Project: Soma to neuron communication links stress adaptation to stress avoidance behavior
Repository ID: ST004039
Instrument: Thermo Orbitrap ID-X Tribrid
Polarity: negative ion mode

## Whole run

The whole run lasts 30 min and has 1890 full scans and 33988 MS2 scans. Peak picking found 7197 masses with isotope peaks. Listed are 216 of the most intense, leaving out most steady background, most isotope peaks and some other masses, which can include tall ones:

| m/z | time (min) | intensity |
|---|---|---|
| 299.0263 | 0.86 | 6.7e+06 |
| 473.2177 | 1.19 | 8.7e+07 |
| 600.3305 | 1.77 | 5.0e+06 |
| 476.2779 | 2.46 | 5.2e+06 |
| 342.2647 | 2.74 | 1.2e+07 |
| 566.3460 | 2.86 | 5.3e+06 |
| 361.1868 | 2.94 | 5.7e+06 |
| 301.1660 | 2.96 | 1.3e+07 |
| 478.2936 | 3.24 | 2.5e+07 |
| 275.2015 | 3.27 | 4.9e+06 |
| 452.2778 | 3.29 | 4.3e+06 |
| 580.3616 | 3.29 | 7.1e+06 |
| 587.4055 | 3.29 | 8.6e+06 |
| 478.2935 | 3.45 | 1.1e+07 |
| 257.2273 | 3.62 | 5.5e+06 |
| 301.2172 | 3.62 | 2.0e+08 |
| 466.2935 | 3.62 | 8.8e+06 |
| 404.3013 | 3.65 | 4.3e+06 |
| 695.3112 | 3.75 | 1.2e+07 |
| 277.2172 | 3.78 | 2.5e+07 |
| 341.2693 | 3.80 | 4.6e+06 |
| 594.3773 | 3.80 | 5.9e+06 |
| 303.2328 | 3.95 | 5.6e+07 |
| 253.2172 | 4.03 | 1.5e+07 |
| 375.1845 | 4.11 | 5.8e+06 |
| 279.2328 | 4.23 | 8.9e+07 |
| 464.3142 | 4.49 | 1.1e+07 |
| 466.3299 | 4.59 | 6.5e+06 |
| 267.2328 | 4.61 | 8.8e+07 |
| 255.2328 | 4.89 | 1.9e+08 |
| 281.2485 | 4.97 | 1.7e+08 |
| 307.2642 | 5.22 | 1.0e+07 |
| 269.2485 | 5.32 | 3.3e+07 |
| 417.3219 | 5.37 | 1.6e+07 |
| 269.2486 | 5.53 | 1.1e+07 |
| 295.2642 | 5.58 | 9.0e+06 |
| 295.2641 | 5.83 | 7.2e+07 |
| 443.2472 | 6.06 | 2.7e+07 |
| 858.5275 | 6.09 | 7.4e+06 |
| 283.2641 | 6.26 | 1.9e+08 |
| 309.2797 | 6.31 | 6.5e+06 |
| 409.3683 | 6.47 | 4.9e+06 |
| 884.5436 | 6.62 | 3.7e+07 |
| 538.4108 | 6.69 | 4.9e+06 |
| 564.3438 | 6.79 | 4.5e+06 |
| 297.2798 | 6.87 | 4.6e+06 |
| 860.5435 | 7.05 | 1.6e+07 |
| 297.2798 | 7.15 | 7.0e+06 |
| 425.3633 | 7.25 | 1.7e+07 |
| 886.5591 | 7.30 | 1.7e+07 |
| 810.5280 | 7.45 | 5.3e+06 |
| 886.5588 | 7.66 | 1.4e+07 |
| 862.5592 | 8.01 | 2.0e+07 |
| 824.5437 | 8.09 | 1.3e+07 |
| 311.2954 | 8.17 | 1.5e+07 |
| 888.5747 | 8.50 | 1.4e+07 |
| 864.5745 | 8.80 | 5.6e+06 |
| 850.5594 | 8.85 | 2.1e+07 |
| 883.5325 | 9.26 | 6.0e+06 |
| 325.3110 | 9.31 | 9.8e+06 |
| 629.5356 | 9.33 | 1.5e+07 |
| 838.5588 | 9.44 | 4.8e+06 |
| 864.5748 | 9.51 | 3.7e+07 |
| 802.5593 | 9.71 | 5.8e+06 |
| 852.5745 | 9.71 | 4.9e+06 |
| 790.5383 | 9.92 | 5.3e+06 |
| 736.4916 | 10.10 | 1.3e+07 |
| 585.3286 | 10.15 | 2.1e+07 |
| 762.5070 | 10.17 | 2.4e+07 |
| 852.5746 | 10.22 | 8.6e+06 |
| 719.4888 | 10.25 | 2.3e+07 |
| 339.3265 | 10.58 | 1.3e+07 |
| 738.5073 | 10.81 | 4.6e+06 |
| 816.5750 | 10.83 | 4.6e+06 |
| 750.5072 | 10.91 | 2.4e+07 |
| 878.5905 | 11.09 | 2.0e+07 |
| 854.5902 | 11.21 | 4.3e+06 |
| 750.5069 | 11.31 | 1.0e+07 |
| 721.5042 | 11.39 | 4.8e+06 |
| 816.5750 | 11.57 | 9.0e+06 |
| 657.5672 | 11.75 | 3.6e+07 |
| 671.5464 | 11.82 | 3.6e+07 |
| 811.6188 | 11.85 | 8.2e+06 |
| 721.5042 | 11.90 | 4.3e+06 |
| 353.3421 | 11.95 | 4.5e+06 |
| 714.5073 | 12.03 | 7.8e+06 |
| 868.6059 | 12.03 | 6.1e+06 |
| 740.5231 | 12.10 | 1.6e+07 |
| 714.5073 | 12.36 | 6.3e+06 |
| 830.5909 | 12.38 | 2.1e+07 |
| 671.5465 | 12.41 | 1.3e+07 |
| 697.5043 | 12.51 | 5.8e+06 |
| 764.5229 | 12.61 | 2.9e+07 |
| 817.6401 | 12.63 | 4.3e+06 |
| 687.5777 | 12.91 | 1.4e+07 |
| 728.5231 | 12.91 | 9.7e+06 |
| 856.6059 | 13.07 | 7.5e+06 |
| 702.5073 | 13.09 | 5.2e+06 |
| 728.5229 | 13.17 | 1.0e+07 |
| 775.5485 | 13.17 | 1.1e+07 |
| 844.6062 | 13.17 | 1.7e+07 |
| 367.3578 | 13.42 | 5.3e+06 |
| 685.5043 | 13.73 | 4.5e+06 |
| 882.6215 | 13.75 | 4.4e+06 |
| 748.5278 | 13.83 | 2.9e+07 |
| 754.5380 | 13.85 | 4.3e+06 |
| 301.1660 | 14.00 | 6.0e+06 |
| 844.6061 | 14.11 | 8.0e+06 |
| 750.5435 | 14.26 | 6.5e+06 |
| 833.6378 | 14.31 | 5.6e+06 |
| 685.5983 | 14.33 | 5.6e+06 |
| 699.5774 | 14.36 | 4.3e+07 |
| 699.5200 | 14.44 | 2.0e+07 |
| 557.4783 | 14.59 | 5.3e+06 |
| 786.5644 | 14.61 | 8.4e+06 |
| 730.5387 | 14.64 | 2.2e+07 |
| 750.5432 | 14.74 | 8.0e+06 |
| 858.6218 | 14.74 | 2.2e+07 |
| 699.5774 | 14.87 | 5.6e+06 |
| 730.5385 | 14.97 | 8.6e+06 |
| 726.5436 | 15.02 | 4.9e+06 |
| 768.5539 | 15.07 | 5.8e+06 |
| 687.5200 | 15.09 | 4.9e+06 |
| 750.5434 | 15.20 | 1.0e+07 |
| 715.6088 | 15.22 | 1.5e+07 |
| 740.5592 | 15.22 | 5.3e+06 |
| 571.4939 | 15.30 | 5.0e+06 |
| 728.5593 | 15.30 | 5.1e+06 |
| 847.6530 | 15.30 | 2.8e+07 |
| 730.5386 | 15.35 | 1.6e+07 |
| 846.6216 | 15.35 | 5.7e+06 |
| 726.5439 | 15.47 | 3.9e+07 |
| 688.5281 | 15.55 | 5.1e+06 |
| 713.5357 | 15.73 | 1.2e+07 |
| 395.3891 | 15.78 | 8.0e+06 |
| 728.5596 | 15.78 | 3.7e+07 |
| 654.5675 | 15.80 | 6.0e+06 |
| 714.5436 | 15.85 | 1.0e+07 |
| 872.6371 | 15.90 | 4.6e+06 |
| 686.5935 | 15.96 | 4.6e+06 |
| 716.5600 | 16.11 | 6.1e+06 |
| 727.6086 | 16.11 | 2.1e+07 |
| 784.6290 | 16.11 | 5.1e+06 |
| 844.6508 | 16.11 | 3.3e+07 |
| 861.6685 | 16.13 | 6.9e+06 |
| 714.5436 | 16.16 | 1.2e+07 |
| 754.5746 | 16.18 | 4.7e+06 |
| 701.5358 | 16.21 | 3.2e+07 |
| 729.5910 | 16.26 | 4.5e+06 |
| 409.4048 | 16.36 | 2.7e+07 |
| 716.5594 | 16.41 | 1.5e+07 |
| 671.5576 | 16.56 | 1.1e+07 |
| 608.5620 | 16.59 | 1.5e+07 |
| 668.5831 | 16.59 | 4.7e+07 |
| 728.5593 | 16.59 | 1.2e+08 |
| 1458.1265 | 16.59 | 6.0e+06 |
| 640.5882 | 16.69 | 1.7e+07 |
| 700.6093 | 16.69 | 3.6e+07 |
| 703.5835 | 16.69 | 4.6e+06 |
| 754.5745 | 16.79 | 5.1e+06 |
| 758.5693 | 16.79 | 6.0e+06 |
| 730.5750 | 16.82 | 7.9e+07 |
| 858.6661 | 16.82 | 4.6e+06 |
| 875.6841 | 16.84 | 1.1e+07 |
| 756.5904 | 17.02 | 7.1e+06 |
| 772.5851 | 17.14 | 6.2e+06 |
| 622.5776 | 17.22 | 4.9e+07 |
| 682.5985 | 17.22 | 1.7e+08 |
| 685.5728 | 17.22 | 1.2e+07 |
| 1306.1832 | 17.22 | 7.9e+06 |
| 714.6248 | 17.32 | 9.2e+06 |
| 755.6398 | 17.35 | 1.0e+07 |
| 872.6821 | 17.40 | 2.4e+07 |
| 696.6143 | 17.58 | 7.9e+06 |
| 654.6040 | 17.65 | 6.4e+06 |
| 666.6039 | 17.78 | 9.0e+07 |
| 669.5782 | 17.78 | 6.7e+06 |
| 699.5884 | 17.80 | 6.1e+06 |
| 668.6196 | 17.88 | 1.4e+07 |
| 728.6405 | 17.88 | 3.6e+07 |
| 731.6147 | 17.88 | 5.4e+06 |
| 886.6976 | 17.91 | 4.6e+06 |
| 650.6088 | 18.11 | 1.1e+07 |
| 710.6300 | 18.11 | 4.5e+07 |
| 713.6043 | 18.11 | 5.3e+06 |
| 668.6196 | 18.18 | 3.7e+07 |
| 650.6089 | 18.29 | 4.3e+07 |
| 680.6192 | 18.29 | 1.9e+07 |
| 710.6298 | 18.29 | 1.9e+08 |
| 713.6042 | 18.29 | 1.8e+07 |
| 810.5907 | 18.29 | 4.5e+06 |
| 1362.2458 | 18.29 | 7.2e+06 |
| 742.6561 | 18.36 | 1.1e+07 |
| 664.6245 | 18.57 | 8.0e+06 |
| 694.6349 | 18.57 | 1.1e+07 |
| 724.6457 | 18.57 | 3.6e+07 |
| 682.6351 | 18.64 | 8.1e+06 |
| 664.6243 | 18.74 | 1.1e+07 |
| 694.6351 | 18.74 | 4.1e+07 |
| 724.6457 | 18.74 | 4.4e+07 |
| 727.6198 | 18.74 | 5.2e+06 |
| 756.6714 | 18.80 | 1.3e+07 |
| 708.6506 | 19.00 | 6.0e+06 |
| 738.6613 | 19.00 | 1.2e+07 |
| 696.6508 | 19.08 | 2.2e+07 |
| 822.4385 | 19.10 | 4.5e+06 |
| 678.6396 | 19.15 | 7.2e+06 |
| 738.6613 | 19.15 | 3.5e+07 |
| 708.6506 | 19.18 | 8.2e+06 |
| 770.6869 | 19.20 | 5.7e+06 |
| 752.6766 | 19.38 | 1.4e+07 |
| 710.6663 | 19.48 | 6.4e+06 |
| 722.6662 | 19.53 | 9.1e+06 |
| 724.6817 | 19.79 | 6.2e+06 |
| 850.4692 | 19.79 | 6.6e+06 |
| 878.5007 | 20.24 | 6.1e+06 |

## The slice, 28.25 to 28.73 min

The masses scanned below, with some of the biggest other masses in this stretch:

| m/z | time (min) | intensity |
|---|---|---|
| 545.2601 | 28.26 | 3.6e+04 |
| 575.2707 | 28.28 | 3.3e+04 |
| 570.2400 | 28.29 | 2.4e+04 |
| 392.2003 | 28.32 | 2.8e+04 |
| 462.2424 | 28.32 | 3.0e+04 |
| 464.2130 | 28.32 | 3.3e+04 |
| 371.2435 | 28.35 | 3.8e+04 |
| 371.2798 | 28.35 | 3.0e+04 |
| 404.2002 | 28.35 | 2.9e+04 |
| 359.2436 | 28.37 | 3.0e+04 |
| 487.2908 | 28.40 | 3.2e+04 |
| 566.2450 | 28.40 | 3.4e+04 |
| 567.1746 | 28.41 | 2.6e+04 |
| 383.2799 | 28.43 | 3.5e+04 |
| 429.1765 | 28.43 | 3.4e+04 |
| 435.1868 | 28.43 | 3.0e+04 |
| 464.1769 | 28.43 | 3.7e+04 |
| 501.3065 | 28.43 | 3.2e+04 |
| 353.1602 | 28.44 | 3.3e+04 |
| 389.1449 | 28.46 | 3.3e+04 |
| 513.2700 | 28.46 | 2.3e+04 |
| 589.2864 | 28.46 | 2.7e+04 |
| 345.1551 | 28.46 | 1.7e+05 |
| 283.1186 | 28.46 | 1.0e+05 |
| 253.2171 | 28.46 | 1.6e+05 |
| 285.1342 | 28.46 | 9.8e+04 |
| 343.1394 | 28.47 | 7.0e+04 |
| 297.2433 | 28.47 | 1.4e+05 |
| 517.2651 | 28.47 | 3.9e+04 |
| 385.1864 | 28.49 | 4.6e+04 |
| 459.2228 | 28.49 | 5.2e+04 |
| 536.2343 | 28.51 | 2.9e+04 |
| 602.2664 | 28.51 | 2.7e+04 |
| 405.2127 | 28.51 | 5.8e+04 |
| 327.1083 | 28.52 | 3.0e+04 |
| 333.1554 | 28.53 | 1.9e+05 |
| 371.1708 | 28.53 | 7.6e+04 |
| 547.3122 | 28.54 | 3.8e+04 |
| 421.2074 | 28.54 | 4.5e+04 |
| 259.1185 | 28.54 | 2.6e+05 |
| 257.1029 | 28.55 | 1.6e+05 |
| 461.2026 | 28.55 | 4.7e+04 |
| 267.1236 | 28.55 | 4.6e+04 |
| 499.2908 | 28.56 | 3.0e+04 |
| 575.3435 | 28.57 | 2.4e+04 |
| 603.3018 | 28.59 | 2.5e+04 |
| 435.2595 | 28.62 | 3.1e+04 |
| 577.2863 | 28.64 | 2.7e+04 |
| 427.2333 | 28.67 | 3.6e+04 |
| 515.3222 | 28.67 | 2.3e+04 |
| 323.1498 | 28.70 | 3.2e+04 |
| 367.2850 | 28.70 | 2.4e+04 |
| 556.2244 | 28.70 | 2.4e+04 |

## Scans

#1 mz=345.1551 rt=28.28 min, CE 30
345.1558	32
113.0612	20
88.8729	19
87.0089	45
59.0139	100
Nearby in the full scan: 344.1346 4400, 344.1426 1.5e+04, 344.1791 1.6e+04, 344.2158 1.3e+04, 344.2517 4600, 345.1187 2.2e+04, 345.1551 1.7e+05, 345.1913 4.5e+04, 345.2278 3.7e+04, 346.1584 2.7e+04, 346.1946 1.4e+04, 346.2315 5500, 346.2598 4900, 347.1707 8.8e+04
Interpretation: Composition C16H25O8-; not identified further. Confidence 0.98.
Fragment ions:
345.1558: C16H25O8- (precursor)
113.0612: C6H9O2-
87.0089: C3H3O3-
59.0139: C2H3O2-

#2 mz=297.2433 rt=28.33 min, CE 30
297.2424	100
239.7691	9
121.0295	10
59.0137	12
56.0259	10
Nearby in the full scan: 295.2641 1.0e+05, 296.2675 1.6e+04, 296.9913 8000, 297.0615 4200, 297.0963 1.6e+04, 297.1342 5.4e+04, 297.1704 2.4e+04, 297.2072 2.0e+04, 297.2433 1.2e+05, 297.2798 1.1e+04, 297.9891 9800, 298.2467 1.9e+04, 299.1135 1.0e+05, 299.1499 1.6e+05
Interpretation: Composition C18H33O3-; not identified further. Confidence 0.94.
Fragment ions:
297.2424: C18H33O3- (precursor)
59.0137: C2H3O2-

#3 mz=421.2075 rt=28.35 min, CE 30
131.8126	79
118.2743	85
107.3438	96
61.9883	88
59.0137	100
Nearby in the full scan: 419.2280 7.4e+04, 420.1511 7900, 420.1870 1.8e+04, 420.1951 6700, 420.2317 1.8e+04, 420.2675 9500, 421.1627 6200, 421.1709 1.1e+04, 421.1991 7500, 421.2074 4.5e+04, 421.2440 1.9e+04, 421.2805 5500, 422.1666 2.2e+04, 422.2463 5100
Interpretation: Tentative composition C19H33O10-. This scan alone may not settle the call. Some main peaks are unassigned, so the spectrum may be mixed. The spectrum may be mixed.

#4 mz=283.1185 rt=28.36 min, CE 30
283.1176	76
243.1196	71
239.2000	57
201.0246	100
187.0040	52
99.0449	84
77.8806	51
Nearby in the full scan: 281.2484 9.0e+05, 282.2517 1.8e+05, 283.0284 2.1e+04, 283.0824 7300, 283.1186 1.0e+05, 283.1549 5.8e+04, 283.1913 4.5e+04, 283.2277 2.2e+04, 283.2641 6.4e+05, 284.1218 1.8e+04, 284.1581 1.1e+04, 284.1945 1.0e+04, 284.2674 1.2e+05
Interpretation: Tentative composition C14H19O6-. This scan alone may not settle the call. The spectrum may be mixed.

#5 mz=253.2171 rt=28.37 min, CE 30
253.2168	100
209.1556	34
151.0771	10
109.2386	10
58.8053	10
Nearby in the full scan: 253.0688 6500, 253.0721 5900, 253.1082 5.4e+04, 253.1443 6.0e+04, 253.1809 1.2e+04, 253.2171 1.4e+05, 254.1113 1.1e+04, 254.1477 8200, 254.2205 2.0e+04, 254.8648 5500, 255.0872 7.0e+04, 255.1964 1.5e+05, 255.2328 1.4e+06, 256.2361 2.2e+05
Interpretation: C16H29O2-; most likely C16H30O2 as [M-H]-. No structure assigned. Confidence 0.97.
Fragment ions:
253.2168: C16H29O2- (precursor)
209.1556: C13H21O2- (loss of C3H8)

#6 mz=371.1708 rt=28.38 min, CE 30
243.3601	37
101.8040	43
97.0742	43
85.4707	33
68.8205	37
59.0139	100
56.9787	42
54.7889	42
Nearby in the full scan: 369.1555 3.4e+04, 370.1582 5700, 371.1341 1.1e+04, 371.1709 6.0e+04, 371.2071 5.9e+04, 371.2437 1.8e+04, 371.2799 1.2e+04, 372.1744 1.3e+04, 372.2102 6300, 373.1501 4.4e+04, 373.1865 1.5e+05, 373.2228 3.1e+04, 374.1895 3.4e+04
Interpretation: Tentative composition C18H27O8-. Some main peaks are unassigned, so the spectrum may be mixed. The spectrum may be mixed.

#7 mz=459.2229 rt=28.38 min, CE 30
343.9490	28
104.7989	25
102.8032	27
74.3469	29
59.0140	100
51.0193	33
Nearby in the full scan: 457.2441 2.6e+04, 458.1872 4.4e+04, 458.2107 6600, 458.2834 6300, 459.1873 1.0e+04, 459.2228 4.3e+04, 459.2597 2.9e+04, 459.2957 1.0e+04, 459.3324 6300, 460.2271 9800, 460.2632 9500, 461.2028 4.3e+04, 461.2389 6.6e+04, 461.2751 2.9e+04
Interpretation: Tentative composition C22H35O10-. Some main peaks are unassigned, so the spectrum may be mixed. The spectrum may be mixed.

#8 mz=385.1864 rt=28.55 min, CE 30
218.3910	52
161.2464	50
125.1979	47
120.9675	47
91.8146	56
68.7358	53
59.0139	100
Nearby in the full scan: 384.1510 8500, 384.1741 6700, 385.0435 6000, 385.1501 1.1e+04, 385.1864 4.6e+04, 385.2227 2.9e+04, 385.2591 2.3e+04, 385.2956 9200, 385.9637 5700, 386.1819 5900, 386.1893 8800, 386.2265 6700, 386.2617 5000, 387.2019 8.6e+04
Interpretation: Composition C19H29O8-; not identified further. This scan alone may not settle the call. Some main peaks are unassigned, so the spectrum may be mixed. The spectrum may be mixed.

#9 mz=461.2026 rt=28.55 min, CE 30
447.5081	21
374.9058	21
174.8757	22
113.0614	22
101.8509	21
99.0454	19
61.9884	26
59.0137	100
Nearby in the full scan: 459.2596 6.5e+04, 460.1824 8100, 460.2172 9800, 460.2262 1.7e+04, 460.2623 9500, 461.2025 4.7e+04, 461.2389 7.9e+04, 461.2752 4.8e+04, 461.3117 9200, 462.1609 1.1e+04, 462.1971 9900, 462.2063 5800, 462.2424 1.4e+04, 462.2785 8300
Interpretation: Tentative composition C21H33O11-. This scan alone may not settle the call. Confidence 0.88. The spectrum may be mixed.
Fragment ions:
113.0614: C6H9O2-
99.0454: C5H7O2-
59.0137: C2H3O2-

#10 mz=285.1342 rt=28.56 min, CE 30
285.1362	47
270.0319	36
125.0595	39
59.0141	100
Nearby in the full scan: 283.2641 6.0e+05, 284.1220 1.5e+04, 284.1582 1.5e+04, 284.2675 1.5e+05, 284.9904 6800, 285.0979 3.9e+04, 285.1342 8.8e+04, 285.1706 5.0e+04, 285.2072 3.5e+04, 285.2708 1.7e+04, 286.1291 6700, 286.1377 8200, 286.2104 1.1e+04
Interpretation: Tentative composition C14H21O6-. This scan alone may not settle the call. Confidence 0.90. The spectrum may be mixed.
Chance of each structure for C14H22O6 [M-H]-:
0.15 2-(3,7-dimethylocta-2,6-dienoxy)-3-hydroxybutanedioic acid, CC(C)=CCCC(C)=CCOC(C(=O)O)C(O)C(=O)O
0.05 CC(C)=CCCC(C)=CCOC(=O)C(O)C(O)C(=O)O
0.80 other
Fragment ions:
285.1362: C14H21O6- (precursor)
59.0141: C2H3O2-

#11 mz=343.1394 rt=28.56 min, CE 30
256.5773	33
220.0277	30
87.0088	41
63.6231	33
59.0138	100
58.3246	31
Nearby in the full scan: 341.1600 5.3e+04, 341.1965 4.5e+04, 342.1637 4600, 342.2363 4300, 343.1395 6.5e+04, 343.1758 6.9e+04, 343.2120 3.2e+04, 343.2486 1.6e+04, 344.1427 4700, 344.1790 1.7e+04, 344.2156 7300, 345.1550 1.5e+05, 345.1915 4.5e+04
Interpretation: Composition C16H23O8-; not identified further. This scan alone may not settle the call. Confidence 0.96. The spectrum may be mixed.
Fragment ions:
87.0088: C3H3O3-
59.0138: C2H3O2-

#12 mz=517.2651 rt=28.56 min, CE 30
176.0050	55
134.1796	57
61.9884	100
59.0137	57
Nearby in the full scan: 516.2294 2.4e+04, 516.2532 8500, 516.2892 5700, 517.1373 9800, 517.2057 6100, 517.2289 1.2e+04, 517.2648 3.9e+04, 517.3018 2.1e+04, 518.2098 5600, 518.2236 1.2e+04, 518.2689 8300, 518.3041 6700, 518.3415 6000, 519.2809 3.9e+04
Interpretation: Tentative composition C25H41O11-. This ion alone may not settle the call. Some main peaks are unassigned, so the spectrum may be mixed. The spectrum may be mixed.

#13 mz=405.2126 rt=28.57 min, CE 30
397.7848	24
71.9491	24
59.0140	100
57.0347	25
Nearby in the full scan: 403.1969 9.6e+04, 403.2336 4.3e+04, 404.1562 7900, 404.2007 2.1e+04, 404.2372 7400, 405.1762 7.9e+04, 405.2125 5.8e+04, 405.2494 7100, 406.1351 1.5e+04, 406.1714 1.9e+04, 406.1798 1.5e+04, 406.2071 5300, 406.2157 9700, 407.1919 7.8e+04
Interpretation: Composition C19H33O9-; not identified further. Confidence 0.90.
Fragment ions:
59.0140: C2H3O2-
57.0347: C3H5O-

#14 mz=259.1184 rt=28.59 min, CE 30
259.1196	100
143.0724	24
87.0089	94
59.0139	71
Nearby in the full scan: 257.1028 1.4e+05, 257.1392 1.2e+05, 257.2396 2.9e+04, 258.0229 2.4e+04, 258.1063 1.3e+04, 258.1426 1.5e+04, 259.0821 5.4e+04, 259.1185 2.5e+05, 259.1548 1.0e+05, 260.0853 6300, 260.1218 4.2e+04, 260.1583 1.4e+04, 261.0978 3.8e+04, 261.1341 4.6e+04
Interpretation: Composition C12H19O6-; not identified further. Confidence 0.99.
Fragment ions:
259.1196: C12H19O6- (precursor)
87.0089: C3H3O3-
59.0139: C2H3O2-

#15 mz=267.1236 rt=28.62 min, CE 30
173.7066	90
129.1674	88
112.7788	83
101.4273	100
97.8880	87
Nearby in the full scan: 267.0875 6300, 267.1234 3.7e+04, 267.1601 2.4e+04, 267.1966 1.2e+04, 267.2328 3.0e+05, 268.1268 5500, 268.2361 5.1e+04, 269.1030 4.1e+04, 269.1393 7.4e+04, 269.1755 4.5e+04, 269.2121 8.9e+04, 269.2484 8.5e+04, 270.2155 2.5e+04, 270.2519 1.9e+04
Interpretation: Tentative composition C14H19O5-. This ion alone may not settle the call. The spectrum may be mixed.

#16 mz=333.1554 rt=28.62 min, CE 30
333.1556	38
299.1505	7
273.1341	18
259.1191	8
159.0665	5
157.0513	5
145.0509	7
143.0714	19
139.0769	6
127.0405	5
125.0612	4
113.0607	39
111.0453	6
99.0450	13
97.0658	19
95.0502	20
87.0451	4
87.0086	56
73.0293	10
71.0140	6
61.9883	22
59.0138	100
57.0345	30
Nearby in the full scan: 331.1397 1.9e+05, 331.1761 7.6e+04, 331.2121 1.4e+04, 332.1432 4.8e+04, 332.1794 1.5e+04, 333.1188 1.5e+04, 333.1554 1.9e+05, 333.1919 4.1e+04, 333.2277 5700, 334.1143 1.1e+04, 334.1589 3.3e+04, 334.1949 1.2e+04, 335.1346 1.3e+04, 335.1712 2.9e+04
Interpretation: Composition C15H25O8-; not identified further. Confidence 0.93.
Fragment ions:
333.1556: C15H25O8- (precursor)
273.1341: C13H21O6- (loss of C2H4O2)
259.1191: C12H19O6- (loss of C3H6O2)
159.0665: C7H11O4-
157.0513: C7H9O4-
145.0509: C6H9O4-
143.0714: C7H11O3-
139.0769: C8H11O2-
127.0405: C6H7O3-
125.0612: C7H9O2-
113.0607: C6H9O2-
111.0453: C6H7O2-
99.0450: C5H7O2-
97.0658: C6H9O-
95.0502: C6H7O-
87.0451: C4H7O2-
87.0086: C3H3O3-
73.0293: C3H5O2-
71.0140: C3H3O2-
59.0138: C2H3O2-
57.0345: C3H5O-

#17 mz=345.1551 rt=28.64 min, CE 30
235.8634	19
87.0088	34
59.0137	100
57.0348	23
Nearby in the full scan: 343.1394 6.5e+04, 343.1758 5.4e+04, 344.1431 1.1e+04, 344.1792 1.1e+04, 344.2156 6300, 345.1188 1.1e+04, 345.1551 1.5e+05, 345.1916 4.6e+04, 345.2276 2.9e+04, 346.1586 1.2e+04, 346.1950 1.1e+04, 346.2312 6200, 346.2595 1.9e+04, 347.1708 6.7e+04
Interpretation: Composition C16H25O8-; not identified further. Confidence 0.94.
Fragment ions:
87.0088: C3H3O3-
59.0137: C2H3O2-
57.0348: C3H5O-

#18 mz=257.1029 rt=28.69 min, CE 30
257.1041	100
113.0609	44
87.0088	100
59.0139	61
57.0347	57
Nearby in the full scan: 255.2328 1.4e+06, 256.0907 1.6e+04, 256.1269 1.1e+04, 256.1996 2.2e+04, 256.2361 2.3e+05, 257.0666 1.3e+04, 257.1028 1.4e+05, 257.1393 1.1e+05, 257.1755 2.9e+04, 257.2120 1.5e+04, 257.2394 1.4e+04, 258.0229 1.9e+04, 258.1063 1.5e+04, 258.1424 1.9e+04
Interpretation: Composition C12H17O6-; not identified further. Confidence 0.98.
Fragment ions:
257.1041: C12H17O6- (precursor)
113.0609: C6H9O2-
87.0088: C3H3O3-
59.0139: C2H3O2-
57.0347: C3H5O-

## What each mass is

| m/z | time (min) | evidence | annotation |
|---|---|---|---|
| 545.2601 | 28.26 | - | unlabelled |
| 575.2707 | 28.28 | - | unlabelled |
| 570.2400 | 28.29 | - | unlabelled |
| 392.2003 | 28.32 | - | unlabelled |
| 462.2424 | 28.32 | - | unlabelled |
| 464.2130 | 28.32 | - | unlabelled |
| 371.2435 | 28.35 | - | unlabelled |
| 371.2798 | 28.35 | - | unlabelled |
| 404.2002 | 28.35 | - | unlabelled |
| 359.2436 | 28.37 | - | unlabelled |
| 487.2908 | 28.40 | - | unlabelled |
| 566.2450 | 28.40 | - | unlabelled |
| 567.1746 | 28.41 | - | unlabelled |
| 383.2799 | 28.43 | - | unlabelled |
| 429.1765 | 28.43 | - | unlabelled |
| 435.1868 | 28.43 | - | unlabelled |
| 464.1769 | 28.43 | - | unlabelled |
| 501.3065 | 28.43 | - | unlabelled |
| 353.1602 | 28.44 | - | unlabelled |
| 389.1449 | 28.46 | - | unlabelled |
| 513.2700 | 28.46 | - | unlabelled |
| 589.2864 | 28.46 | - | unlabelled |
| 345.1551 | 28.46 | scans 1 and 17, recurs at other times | C16H25O8- (perhaps background, or a peak's tail) |
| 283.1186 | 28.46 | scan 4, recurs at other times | tentatively C14H19O6- (the spectrum may be mixed) (perhaps background, or a peak's tail) |
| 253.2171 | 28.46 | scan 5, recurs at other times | probably C16H30O2 [M-H]- (perhaps background, or a peak's tail) |
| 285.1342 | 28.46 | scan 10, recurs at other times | tentatively C14H21O6- (the spectrum may be mixed) (perhaps background, or a peak's tail) |
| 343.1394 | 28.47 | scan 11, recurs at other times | probably C16H23O8- (the spectrum may be mixed) (perhaps background, or a peak's tail) |
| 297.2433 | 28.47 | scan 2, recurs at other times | C18H33O3- (perhaps background, or a peak's tail) |
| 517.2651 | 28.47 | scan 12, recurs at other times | tentatively C25H41O11- (the spectrum may be mixed) (perhaps background, or a peak's tail) |
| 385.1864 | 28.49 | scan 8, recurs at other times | probably C19H29O8- (the spectrum may be mixed) (perhaps background, or a peak's tail) |
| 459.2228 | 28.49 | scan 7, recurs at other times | tentatively C22H35O10- (the spectrum may be mixed) (perhaps background, or a peak's tail) |
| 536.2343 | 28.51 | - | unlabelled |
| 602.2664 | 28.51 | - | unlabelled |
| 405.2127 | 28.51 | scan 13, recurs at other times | C19H33O9- (perhaps background, or a peak's tail) |
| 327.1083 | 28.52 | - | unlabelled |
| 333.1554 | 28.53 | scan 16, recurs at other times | C15H25O8- (perhaps background, or a peak's tail) |
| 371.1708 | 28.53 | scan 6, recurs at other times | tentatively C18H27O8- (the spectrum may be mixed) (perhaps background, or a peak's tail) |
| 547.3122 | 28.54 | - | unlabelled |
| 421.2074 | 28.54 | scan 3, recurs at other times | tentatively C19H33O10- (the spectrum may be mixed) (perhaps background, or a peak's tail) |
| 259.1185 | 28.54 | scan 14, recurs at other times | C12H19O6- (perhaps background, or a peak's tail) |
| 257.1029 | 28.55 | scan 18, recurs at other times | C12H17O6- (perhaps background, or a peak's tail) |
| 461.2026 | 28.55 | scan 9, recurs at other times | tentatively C21H33O11- (the spectrum may be mixed) (perhaps background, or a peak's tail) |
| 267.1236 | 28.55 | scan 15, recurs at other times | tentatively C14H19O5- (the spectrum may be mixed) (perhaps background, or a peak's tail) |
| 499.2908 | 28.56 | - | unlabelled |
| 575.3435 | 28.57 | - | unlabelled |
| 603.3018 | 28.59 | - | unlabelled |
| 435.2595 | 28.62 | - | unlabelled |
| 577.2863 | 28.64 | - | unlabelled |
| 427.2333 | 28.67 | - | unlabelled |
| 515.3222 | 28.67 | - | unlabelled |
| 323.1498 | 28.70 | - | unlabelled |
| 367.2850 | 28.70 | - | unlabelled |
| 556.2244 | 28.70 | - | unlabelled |